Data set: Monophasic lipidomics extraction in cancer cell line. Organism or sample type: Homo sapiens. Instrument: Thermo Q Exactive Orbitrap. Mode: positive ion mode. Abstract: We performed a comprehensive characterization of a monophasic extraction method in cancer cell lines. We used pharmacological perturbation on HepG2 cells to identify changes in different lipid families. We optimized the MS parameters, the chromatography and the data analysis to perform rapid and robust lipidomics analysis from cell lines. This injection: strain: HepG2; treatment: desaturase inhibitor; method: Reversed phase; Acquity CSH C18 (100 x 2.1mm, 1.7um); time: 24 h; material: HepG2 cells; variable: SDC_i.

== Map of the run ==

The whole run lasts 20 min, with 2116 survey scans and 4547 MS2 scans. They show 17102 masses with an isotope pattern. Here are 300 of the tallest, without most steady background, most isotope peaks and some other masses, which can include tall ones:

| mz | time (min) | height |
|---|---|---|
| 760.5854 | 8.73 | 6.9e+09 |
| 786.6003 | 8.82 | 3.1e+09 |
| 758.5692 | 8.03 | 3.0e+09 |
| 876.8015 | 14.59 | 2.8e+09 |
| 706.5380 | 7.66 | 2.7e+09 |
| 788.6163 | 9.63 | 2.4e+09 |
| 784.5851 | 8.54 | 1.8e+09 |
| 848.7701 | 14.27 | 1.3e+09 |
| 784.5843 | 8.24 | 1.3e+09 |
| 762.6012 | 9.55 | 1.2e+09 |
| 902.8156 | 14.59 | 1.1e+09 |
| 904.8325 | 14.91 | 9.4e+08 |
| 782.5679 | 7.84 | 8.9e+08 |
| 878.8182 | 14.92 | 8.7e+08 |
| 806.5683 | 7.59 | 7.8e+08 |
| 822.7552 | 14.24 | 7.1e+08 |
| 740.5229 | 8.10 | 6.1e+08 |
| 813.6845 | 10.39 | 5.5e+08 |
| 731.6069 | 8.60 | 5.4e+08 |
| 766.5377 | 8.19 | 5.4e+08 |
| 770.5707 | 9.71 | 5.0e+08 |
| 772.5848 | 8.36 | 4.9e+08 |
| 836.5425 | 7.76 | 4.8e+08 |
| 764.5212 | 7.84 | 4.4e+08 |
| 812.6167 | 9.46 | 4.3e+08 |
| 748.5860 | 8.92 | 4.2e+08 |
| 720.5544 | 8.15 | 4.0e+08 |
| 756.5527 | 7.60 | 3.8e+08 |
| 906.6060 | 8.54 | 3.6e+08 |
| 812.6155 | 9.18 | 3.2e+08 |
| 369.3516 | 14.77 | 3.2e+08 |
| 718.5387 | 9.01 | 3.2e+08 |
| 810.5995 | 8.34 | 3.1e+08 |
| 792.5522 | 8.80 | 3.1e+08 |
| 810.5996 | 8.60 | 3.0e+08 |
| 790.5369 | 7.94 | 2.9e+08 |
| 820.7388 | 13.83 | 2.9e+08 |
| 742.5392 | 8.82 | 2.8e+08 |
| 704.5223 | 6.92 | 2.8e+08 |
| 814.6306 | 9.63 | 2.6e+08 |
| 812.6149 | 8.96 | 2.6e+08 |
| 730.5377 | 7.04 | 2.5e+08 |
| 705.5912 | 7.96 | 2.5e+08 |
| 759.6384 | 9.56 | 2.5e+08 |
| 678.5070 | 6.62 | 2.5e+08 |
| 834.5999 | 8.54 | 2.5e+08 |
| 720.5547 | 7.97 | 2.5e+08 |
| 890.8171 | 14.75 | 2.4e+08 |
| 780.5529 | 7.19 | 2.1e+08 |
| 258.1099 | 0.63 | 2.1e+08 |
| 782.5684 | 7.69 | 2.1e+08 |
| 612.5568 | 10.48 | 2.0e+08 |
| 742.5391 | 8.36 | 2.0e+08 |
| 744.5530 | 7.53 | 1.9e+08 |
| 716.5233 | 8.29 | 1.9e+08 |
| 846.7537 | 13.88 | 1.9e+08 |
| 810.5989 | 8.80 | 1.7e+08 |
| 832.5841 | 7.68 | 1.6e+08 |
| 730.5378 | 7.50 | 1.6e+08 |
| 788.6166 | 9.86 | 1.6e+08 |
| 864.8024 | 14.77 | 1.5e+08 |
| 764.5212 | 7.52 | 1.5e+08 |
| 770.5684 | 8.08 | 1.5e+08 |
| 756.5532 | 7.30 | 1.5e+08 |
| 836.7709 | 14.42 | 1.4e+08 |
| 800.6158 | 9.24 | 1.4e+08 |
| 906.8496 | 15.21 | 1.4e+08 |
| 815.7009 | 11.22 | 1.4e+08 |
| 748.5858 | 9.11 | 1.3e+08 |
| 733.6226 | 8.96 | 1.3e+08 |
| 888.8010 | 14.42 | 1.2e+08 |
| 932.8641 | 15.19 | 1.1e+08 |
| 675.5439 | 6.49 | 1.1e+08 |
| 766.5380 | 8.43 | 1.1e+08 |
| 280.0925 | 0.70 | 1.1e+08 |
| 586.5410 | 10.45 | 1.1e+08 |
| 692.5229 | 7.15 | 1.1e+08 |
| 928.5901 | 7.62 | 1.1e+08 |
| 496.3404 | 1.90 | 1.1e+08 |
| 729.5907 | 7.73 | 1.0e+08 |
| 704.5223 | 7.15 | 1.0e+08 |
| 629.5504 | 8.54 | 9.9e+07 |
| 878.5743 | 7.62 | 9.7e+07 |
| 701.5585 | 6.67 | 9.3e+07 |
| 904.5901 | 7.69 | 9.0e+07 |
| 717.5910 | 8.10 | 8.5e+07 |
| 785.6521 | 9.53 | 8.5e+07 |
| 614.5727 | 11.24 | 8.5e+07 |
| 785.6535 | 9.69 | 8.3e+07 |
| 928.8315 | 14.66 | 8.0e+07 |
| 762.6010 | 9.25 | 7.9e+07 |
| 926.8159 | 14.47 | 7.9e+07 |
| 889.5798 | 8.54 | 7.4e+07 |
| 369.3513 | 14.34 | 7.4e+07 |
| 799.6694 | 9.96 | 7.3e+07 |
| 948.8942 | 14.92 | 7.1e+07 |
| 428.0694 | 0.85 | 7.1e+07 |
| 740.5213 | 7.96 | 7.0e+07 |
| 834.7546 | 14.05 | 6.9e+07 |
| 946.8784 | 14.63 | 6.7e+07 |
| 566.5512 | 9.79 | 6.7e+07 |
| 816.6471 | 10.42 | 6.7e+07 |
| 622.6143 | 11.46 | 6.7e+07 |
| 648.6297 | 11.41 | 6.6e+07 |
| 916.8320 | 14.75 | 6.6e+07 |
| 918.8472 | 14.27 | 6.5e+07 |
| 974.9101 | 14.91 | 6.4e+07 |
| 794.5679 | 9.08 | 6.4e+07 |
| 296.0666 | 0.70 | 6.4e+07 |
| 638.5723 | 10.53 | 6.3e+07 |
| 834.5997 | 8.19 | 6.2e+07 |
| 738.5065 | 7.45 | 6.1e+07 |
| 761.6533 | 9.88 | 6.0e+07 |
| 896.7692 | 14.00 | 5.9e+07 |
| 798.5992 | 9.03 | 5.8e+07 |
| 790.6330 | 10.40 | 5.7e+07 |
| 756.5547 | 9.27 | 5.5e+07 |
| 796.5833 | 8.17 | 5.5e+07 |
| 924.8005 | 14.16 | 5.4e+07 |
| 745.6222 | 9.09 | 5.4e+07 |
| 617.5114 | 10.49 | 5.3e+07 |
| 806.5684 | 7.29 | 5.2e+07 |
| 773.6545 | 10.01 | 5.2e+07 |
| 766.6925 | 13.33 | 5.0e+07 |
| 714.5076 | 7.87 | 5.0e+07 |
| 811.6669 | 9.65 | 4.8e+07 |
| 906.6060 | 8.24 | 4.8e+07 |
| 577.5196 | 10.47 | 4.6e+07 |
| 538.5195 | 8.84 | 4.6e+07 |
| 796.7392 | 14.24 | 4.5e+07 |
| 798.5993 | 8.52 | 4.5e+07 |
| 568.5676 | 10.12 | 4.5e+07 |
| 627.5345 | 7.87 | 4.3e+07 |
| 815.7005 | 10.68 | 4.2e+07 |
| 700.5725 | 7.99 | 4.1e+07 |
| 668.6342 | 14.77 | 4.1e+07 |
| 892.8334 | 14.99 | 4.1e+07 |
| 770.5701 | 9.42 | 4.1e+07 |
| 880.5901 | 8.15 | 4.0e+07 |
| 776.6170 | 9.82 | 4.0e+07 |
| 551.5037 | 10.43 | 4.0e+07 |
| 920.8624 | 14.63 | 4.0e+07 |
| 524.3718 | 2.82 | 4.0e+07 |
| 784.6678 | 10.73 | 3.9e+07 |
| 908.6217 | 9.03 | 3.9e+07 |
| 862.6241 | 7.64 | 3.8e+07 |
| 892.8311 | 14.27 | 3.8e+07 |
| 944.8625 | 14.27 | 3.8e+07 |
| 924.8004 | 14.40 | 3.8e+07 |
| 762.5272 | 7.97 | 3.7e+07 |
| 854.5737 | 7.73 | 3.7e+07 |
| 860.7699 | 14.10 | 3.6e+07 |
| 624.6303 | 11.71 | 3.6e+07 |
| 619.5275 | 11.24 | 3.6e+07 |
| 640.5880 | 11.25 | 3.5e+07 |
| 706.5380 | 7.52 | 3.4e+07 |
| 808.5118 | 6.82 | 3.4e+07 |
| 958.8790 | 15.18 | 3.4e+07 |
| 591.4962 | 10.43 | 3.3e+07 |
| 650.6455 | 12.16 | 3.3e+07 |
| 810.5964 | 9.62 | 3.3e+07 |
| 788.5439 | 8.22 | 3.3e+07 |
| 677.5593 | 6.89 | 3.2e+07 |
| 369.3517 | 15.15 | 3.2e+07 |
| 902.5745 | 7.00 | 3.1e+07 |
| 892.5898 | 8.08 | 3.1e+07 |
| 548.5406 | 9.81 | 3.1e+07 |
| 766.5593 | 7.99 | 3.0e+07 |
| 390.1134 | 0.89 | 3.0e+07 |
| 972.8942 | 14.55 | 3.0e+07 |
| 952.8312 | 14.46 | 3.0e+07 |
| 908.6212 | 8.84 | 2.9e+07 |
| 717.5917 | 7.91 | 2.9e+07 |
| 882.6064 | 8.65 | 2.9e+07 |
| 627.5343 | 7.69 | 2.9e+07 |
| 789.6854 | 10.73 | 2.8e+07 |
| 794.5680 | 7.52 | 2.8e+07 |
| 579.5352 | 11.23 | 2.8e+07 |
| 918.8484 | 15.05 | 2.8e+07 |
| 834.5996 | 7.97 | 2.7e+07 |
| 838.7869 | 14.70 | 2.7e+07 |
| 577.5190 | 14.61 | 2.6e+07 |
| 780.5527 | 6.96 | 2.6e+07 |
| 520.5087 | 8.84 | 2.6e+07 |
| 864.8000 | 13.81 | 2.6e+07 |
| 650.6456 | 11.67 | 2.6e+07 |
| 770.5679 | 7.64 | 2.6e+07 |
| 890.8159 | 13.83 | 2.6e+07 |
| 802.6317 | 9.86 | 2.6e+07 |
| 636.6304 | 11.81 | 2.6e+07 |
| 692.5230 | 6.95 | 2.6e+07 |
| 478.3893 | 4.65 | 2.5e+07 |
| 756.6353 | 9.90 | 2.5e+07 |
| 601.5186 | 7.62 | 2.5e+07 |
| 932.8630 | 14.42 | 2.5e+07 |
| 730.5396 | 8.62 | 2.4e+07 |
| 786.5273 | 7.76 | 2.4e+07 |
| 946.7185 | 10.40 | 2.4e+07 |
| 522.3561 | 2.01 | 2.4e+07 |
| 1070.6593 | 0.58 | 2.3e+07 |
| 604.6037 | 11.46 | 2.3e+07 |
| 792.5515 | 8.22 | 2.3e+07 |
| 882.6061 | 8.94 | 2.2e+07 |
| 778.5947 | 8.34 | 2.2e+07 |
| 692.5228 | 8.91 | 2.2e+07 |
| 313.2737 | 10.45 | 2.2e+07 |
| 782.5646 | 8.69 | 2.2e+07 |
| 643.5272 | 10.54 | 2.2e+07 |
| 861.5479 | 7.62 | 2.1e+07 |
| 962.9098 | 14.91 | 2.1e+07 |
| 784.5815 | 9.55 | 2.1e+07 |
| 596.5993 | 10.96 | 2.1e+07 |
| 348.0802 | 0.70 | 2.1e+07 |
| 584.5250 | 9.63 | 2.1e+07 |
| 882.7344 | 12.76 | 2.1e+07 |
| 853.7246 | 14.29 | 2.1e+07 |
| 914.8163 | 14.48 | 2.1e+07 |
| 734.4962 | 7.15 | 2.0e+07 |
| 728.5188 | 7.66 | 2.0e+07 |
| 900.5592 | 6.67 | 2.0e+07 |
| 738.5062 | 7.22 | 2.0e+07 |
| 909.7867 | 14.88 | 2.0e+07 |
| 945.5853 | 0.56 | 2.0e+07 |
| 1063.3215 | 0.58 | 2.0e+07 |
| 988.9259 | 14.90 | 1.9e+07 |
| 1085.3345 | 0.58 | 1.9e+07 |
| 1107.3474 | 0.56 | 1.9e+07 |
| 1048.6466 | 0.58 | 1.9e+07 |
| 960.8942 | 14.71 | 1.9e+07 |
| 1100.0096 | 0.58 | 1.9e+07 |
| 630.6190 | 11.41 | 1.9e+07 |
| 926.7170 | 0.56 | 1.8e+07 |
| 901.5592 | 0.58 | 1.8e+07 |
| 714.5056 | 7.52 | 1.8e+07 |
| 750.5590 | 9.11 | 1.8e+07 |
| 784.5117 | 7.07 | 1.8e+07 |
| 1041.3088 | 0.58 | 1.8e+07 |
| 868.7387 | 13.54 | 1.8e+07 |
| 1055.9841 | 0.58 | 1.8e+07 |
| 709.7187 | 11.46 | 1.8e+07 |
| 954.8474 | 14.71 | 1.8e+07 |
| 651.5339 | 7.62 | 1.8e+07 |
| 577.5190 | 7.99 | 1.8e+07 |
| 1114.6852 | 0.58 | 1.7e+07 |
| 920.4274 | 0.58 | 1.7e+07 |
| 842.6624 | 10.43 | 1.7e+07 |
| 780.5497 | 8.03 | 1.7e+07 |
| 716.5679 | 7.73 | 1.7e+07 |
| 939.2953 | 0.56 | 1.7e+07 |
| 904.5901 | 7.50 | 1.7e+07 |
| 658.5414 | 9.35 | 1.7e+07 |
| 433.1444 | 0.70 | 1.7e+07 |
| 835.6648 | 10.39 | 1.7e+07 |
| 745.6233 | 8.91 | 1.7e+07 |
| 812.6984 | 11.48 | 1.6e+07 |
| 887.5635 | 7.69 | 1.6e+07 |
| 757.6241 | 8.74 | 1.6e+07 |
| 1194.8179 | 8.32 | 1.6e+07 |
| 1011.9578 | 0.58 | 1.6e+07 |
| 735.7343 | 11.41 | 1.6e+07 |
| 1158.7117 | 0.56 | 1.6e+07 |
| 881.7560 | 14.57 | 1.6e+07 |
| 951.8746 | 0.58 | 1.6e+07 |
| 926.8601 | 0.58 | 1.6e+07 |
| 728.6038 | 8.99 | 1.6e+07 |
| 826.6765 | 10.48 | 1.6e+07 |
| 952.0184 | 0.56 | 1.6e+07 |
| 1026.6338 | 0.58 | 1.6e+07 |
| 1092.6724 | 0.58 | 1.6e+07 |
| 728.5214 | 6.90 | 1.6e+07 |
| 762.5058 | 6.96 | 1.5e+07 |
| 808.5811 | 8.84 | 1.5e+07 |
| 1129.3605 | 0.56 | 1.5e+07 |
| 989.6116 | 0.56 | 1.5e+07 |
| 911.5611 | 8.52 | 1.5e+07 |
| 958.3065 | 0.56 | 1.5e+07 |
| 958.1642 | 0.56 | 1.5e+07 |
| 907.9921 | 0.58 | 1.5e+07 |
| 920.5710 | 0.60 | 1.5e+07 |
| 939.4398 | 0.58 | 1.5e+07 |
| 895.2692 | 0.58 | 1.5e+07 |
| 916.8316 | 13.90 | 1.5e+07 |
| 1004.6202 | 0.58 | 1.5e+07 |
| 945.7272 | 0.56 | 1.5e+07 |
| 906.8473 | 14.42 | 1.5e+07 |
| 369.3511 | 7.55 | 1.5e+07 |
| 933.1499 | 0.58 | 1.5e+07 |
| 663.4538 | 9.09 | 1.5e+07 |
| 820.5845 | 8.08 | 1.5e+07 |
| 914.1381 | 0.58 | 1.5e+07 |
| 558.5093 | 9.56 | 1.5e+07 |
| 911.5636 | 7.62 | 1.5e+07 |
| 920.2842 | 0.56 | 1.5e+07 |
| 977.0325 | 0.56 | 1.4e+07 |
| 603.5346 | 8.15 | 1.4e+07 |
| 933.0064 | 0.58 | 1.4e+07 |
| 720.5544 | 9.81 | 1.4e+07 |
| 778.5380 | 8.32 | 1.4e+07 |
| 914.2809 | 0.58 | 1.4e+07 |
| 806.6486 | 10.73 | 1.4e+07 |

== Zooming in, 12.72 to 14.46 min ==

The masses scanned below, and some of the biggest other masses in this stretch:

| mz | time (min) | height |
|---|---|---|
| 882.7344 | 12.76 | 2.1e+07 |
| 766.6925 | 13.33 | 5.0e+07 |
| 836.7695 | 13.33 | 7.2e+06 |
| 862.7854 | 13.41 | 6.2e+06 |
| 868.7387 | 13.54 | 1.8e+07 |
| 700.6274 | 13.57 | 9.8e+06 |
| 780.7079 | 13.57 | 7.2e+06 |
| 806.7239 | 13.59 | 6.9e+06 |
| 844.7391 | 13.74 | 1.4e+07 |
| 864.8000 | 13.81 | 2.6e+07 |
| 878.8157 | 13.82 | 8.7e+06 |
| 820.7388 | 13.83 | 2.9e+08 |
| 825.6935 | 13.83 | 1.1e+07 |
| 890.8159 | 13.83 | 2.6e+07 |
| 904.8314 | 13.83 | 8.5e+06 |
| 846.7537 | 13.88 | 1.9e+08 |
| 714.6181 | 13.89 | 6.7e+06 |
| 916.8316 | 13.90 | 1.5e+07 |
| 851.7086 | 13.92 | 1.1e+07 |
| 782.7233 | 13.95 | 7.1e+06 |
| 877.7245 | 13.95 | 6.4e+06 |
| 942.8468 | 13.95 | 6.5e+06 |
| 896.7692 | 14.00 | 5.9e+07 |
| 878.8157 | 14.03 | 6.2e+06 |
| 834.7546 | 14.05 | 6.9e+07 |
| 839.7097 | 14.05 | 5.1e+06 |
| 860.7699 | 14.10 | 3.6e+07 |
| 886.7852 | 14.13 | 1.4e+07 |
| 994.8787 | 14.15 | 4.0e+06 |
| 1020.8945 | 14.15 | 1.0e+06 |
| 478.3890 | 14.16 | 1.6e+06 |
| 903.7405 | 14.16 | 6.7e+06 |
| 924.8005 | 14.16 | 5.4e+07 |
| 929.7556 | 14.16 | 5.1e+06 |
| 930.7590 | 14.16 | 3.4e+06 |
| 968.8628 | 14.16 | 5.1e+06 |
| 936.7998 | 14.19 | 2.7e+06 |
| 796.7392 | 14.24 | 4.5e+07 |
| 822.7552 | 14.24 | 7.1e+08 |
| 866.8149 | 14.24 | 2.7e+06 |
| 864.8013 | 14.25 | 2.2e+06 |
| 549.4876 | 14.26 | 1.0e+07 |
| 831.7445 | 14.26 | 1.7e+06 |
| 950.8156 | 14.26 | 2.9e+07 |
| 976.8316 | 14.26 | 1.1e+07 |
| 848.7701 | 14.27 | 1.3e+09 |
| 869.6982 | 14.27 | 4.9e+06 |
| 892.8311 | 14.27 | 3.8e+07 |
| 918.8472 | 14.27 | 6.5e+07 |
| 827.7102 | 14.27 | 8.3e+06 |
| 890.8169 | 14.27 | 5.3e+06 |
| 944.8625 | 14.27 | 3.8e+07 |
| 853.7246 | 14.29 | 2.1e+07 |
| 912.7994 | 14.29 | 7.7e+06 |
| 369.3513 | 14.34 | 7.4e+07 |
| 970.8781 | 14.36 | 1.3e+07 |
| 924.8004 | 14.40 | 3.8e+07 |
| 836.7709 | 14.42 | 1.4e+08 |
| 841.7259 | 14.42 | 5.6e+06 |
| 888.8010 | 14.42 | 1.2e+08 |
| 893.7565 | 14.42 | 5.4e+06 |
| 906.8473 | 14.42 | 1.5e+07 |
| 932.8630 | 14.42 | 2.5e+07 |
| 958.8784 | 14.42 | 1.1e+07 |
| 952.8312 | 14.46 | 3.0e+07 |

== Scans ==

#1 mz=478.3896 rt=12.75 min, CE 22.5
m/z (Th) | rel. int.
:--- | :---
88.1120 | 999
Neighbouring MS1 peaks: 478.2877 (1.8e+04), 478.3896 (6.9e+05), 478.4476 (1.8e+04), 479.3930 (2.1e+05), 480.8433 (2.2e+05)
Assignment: Best ion formula, uncertain: C29H52NO4+.
Peak formulas, by exact mass:
  88.1120: C5H14N+

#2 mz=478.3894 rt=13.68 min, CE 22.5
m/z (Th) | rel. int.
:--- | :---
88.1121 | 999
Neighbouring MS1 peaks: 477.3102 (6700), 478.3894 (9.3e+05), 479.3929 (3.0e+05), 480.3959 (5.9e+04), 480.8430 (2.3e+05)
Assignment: Composition C29H52NO4+; not identified further.
Peak formulas, by exact mass:
  88.1121: C5H14N+

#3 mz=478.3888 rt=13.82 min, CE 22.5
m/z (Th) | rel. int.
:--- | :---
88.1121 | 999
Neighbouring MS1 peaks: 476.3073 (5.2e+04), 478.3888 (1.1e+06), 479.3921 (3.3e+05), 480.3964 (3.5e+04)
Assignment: Composition C29H52NO4+; not identified further.
Peak formulas, by exact mass:
  88.1121: C5H14N+

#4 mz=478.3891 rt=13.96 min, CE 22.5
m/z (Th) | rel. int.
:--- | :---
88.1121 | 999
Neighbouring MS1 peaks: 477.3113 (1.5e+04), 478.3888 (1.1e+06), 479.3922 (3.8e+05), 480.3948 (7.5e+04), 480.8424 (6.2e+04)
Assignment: Composition C29H52NO4+; not identified further.
Peak formulas, by exact mass:
  88.1121: C5H14N+

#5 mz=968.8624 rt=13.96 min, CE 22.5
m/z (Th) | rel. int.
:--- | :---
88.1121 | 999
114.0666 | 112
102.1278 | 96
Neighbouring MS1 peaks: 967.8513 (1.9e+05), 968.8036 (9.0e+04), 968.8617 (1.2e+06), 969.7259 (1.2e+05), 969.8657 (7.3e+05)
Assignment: By mass alone: 102.1278 C6H16N+, 88.1121 C5H14N+. No confident formula. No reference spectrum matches.

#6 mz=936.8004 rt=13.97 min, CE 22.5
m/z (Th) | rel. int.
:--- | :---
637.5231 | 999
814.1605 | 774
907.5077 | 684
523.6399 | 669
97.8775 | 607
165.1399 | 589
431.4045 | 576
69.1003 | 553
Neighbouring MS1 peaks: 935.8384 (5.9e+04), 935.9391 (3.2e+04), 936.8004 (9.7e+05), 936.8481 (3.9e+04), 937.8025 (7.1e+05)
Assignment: Best ion formula, uncertain: C60H106NO6+. Much of the strong signal is not assigned to this ion.

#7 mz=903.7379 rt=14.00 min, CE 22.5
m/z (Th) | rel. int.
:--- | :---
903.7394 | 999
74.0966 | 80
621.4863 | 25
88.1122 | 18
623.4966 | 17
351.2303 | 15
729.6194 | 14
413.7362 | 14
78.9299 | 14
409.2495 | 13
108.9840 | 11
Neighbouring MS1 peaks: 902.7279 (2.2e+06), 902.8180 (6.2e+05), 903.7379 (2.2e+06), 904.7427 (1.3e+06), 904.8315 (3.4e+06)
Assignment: Composition C57H100NaO6+; not identified further. This scan alone may not settle the call.

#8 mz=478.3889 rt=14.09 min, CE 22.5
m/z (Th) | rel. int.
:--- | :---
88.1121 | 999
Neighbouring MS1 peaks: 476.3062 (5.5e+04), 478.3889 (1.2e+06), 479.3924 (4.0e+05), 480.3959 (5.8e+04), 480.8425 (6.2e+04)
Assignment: Composition C29H52NO4+; not identified further.
Peak formulas, by exact mass:
  88.1121: C5H14N+

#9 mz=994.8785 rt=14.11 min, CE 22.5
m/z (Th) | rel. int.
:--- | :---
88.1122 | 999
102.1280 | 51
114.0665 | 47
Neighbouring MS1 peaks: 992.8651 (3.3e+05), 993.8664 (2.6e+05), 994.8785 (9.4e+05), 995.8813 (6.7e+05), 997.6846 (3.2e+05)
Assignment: By mass alone: 102.1280 C6H16N+, 88.1122 C5H14N+. No confident formula. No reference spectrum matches.

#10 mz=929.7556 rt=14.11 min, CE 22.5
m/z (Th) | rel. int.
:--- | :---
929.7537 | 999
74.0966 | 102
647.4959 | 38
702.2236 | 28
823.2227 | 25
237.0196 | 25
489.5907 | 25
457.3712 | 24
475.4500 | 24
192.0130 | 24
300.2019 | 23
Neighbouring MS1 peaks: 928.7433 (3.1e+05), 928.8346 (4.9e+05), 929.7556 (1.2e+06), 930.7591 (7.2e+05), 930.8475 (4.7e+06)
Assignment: Composition C59H102NaO6+; not identified further. This ion alone may not settle the call.

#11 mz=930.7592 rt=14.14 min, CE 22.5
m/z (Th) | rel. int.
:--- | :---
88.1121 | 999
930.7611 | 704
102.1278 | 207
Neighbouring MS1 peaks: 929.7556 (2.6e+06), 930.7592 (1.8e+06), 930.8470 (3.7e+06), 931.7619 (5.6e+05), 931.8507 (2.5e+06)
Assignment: By mass alone: 102.1278 C6H16N+, 88.1121 C5H14N+. No confident formula. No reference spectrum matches. The spectrum may be mixed.

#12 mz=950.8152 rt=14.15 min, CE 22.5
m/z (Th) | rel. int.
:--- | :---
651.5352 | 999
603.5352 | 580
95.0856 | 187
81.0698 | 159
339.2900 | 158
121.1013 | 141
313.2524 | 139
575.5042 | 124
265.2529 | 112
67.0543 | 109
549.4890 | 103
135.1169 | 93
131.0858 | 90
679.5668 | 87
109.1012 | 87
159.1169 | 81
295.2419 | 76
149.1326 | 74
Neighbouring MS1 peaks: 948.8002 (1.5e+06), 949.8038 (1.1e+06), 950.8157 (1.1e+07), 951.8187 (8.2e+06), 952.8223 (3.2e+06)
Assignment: triacylglycerol; TG 58:7; C61H104O6; [M+NH4]+.
Peak formulas, by exact mass:
  679.5668: C45H75O4+
  651.5352: C43H71O4+
  603.5352: C39H71O4+
  575.5042: C37H67O4+
  549.4890: C35H65O4+
  339.2900: C21H39O3+
  313.2524: C22H33O+
  295.2419: C22H31+
  265.2529: C18H33O+
  159.1169: C12H15+
  149.1326: C11H17+
  135.1169: C10H15+
  131.0858: C10H11+
  121.1013: C9H13+
  109.1012: C8H13+
  95.0856: C7H11+
  81.0698: C6H9+
  67.0543: C5H7+

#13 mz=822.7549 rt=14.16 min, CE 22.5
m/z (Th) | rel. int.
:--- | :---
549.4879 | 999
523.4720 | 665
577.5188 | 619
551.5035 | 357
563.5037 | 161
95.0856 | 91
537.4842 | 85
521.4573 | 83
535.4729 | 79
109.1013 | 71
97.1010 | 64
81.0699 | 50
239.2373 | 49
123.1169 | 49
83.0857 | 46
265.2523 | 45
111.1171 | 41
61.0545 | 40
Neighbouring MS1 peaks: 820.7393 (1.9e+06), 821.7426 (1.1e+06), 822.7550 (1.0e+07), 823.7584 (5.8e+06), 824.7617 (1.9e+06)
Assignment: Lipid: TG 48:1 (C51H96O6, [M+NH4]+).
Peak formulas, by exact mass:
  577.5188: C37H69O4+
  563.5037: C36H67O4+
  551.5035: C35H67O4+
  549.4879: C35H65O4+
  535.4729: C34H63O4+
  523.4720: C33H63O4+
  521.4573: C33H61O4+
  265.2523: C18H33O+
  239.2373: C16H31O+
  123.1169: C9H15+
  111.1171: C8H15+
  109.1013: C8H13+
  97.1010: C7H13+
  95.0856: C7H11+
  83.0857: C6H11+
  81.0699: C6H9+

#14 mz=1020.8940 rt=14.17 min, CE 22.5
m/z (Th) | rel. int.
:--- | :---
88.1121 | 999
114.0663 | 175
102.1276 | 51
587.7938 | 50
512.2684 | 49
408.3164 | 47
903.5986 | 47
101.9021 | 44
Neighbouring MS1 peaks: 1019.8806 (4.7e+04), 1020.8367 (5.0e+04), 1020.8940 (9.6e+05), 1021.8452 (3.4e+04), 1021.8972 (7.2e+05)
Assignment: By mass alone: 102.1276 C6H16N+, 88.1121 C5H14N+. No confident formula. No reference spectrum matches.

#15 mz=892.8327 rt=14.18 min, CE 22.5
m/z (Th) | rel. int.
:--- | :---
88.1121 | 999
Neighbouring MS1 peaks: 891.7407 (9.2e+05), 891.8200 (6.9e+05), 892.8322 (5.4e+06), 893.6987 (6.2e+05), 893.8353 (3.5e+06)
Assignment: Best ion formula, uncertain: C56H110NO6+. Class: Glycerolipids.

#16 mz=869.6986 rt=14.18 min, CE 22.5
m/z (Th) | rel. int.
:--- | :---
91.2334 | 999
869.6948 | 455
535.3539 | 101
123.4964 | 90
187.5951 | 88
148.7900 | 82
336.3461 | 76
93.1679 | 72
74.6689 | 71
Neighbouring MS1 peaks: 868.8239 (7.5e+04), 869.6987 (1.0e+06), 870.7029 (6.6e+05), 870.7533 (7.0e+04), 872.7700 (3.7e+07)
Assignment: Best ion formula, uncertain: C53H98KO6+. This ion alone may not settle the call. Much of the strong signal is not assigned to this ion.

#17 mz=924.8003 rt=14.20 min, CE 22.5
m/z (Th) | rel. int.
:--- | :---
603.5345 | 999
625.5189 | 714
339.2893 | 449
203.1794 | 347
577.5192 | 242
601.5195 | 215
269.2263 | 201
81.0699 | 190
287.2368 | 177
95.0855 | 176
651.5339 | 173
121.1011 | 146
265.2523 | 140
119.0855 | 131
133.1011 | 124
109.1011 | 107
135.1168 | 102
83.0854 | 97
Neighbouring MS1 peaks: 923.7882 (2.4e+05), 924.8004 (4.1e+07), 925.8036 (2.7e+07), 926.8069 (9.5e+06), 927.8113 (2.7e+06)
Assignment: triacylglycerol; TG 56:6; C59H102O6; [M+NH4]+.
Peak formulas, by exact mass:
  651.5339: C43H71O4+
  625.5189: C41H69O4+
  603.5345: C39H71O4+
  601.5195: C39H69O4+
  577.5192: C37H69O4+
  339.2893: C21H39O3+
  287.2368: C20H31O+
  269.2263: C20H29+
  265.2523: C18H33O+
  203.1794: C15H23+
  135.1168: C10H15+
  133.1011: C10H13+
  121.1011: C9H13+
  119.0855: C9H11+
  109.1011: C8H13+
  95.0855: C7H11+
  83.0854: C6H11+
  81.0699: C6H9+

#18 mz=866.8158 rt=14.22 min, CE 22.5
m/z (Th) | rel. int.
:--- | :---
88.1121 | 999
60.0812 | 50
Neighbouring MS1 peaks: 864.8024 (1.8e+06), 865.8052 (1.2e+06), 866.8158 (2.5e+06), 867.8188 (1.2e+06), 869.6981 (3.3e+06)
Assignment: Best ion formula, uncertain: C54H108NO6+.

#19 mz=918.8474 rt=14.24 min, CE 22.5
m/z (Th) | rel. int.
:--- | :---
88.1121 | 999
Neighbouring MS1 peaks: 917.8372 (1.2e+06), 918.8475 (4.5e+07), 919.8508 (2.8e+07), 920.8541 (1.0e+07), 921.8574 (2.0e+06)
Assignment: Best ion formula, uncertain: C58H112NO6+. This scan alone may not settle the call.

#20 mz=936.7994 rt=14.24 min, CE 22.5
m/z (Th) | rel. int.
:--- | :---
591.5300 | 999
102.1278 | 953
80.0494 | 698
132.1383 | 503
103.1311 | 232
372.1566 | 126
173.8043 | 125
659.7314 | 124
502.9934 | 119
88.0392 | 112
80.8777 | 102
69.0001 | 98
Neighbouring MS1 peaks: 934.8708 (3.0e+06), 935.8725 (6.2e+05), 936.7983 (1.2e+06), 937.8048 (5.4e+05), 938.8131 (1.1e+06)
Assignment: Best ion formula, uncertain: C60H106NO6+.
Peak formulas, by exact mass:
  372.1566: C21H24O6+•

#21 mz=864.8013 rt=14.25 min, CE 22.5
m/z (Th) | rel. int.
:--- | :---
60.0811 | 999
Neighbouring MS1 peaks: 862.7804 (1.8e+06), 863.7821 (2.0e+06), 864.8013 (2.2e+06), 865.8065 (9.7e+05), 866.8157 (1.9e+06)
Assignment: Composition C54H106NO6+; not identified further.

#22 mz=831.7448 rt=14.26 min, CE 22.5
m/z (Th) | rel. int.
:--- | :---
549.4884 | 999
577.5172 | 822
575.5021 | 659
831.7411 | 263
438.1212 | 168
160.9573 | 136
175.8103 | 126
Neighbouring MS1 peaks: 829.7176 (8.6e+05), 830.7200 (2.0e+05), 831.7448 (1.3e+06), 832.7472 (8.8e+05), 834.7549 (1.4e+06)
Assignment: Elutes with scan 16, and the two masses fit one molecule, C53H98O6, as [M+K]+ there and [M+H]+ here. So this ion is probably C53H99O6+.
Peak formulas, by exact mass:
  831.7411: C53H99O6+ precursor
  577.5172: C37H69O4+
  575.5021: C37H67O4+
  549.4884: C35H65O4+

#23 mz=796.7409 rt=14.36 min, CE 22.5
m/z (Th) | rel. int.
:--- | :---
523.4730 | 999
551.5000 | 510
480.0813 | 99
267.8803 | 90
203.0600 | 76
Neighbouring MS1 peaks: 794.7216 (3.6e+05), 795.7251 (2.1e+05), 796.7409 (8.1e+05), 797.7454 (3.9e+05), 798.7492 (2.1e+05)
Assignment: Lipid: TG 46:0 (C49H94O6, [M+NH4]+).
Peak formulas, by exact mass:
  551.5000: C35H67O4+
  523.4730: C33H63O4+

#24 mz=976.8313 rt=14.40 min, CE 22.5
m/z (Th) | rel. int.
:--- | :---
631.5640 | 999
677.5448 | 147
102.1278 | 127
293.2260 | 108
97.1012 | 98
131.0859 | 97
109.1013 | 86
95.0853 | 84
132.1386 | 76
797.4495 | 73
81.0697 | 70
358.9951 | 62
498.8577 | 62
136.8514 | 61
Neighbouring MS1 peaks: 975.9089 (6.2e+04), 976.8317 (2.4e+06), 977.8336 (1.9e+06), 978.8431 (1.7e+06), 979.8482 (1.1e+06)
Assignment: Ion C63H110NO6+, likely [M+NH4]+ of C63H106O6; structure open.
Peak formulas, by exact mass:
  631.5640: C41H75O4+
  293.2260: C22H29+
  131.0859: C10H11+
  109.1013: C8H13+
  97.1012: C7H13+
  95.0853: C7H11+
  81.0697: C6H9+

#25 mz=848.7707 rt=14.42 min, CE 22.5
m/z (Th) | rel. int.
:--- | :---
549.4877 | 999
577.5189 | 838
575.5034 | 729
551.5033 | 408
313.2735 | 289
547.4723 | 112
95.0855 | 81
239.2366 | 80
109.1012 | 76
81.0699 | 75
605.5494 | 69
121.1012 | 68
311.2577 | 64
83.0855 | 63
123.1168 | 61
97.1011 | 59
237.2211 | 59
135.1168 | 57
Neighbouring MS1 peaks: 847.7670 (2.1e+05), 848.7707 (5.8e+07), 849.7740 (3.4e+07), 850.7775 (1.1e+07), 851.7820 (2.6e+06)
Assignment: Appears at about the same time as scan 22, and together they fit one molecule, C53H98O6, as [M+H]+ there and [M+NH4]+ here. Level 3: TG 50:2 | C53H98O6 | [M+NH4]+.
Peak formulas, by exact mass:
  605.5494: C39H73O4+
  577.5189: C37H69O4+
  575.5034: C37H67O4+
  551.5033: C35H67O4+
  549.4877: C35H65O4+
  547.4723: C35H63O4+
  313.2735: C19H37O3+
  311.2577: C19H35O3+
  239.2366: C16H31O+
  237.2211: C16H29O+
  135.1168: C10H15+
  123.1168: C9H15+
  121.1012: C9H13+
  109.1012: C8H13+
  97.1011: C7H13+
  95.0855: C7H11+
  83.0855: C6H11+
  81.0699: C6H9+

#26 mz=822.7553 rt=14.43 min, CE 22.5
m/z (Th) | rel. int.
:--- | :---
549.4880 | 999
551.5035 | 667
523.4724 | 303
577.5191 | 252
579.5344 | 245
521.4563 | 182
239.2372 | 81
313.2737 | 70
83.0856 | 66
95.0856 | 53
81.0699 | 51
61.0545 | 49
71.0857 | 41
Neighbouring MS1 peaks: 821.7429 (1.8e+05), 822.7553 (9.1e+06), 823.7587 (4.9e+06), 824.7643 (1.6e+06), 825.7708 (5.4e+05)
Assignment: triacylglycerol; TG 48:1; C51H96O6; [M+NH4]+. Only the total of carbons and double bonds is known.
Peak formulas, by exact mass:
  579.5344: C37H71O4+
  577.5191: C37H69O4+
  551.5035: C35H67O4+
  549.4880: C35H65O4+
  523.4724: C33H63O4+
  521.4563: C33H61O4+
  313.2737: C19H37O3+
  239.2372: C16H31O+
  95.0856: C7H11+
  83.0856: C6H11+
  81.0699: C6H9+
  71.0857: C5H11+

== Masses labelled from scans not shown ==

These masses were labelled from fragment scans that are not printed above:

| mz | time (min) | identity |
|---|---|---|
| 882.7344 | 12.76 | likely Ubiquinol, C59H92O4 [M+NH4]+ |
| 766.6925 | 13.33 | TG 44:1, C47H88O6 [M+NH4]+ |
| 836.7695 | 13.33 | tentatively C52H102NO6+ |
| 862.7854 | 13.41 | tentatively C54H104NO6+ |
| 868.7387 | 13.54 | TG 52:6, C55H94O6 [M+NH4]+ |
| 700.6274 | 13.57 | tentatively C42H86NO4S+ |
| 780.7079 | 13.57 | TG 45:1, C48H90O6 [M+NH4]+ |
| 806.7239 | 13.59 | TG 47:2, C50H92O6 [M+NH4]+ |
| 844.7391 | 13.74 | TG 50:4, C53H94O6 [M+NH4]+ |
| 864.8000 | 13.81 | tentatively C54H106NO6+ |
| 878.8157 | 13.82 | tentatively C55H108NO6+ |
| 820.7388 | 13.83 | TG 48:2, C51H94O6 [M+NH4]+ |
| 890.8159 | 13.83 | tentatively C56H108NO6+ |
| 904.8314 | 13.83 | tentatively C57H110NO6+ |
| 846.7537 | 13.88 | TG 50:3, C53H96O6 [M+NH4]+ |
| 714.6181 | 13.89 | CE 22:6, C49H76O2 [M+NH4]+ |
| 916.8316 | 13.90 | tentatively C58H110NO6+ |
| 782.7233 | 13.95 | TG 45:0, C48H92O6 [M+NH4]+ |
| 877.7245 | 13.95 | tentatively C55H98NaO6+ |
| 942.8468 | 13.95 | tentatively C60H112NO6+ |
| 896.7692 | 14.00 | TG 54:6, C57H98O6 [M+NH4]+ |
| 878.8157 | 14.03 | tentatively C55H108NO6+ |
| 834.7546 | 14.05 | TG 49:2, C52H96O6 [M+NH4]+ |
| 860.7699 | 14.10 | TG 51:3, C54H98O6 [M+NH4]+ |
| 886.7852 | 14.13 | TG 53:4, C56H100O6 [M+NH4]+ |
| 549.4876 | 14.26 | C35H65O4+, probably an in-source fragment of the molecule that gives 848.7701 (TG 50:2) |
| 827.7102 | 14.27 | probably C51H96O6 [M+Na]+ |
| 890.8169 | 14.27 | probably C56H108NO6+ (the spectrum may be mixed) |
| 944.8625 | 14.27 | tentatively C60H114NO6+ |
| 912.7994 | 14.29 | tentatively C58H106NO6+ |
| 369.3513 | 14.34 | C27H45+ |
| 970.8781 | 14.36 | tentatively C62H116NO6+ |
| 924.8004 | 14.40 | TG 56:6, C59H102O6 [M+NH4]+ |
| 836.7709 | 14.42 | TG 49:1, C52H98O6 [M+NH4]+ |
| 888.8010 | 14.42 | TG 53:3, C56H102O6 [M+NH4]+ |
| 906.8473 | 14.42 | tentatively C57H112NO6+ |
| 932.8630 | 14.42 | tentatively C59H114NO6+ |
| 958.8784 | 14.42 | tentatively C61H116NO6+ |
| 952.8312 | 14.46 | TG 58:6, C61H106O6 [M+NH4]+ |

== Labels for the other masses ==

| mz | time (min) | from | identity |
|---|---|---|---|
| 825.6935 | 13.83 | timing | probably [M+Na]+ of the molecule that gives 820.7388 (TG 48:2) |
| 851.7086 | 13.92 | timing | probably [M+Na]+ of the molecule that gives 846.7537 (TG 50:3) |
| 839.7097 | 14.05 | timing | probably [M+Na]+ of the molecule that gives 834.7546 (TG 49:2) |
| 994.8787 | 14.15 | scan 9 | unlabelled |
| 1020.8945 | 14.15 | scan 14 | unlabelled |
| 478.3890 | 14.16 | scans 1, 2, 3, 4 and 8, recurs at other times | tentatively C29H52NO4+ (perhaps background, or a peak's tail) |
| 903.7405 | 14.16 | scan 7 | probably C57H100NaO6+ |
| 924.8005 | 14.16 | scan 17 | TG 56:6, C59H102O6 [M+NH4]+ |
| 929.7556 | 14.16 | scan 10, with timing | probably [M+Na]+ of the molecule that gives 924.8005 (TG 56:6) |
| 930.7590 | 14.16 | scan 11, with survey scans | probably an isotope peak of 929.7556 |
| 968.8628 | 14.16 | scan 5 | unlabelled |
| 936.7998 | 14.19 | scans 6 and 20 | tentatively C60H106NO6+ (the spectrum may be mixed) |
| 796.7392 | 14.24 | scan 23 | TG 46:0, C49H94O6 [M+NH4]+ |
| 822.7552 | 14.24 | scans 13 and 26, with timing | probably [M+NH4]+ of the molecule that gives 827.7102 (C51H96O6) |
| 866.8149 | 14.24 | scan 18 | tentatively C54H108NO6+ |
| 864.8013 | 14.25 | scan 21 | C54H106NO6+ |
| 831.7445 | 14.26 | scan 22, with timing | probably [M+H]+ of the molecule that gives 848.7701 (TG 50:2) |
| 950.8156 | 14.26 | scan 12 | TG 58:7, C61H104O6 [M+NH4]+ |
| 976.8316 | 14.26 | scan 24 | probably C63H106O6 [M+NH4]+ |
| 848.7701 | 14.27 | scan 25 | TG 50:2, C53H98O6 [M+NH4]+ |
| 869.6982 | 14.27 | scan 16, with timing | probably [M+K]+ of the molecule that gives 848.7701 (TG 50:2) |
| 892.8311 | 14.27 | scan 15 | tentatively C56H110NO6+ |
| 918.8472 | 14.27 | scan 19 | tentatively C58H112NO6+ |
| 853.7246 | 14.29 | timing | probably [M+Na]+ of the molecule that gives 848.7701 (TG 50:2) |
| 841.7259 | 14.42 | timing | probably [M+Na]+ of the molecule that gives 836.7709 (TG 49:1) |
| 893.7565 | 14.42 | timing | probably [M+Na]+ of the molecule that gives 888.8010 (TG 53:3) |

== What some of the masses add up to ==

- At 13.83 min, 2 masses probably come from one molecule, TG 48:2 (C51H94O6): 820.7388 [M+NH4]+ and 825.6935 [M+Na]+.
- At 13.88 min, 2 masses probably come from one molecule, TG 50:3 (C53H96O6): 846.7537 [M+NH4]+ and 851.7086 [M+Na]+.
- At 14.05 min, 2 masses probably come from one molecule, TG 49:2 (C52H96O6): 834.7546 [M+NH4]+ and 839.7097 [M+Na]+.
- At 14.16 min, 2 masses probably come from one molecule, TG 56:6 (C59H102O6): 924.8005 [M+NH4]+ and 929.7556 [M+Na]+.
- At 14.27 min, 5 masses probably come from one molecule, TG 50:2 (C53H98O6): 848.7701 [M+NH4]+, 831.7445 [M+H]+, 853.7246 [M+Na]+, 869.6982 [M+K]+ and 549.4876 fragment.
- At 14.27 min, 2 masses probably come from one molecule, C51H96O6: 827.7102 [M+Na]+ and 822.7552 [M+NH4]+.
- At 14.42 min, 2 masses probably come from one molecule, TG 49:1 (C52H98O6): 836.7709 [M+NH4]+ and 841.7259 [M+Na]+.
- At 14.42 min, 2 masses probably come from one molecule, TG 53:3 (C56H102O6): 888.8010 [M+NH4]+ and 893.7565 [M+Na]+.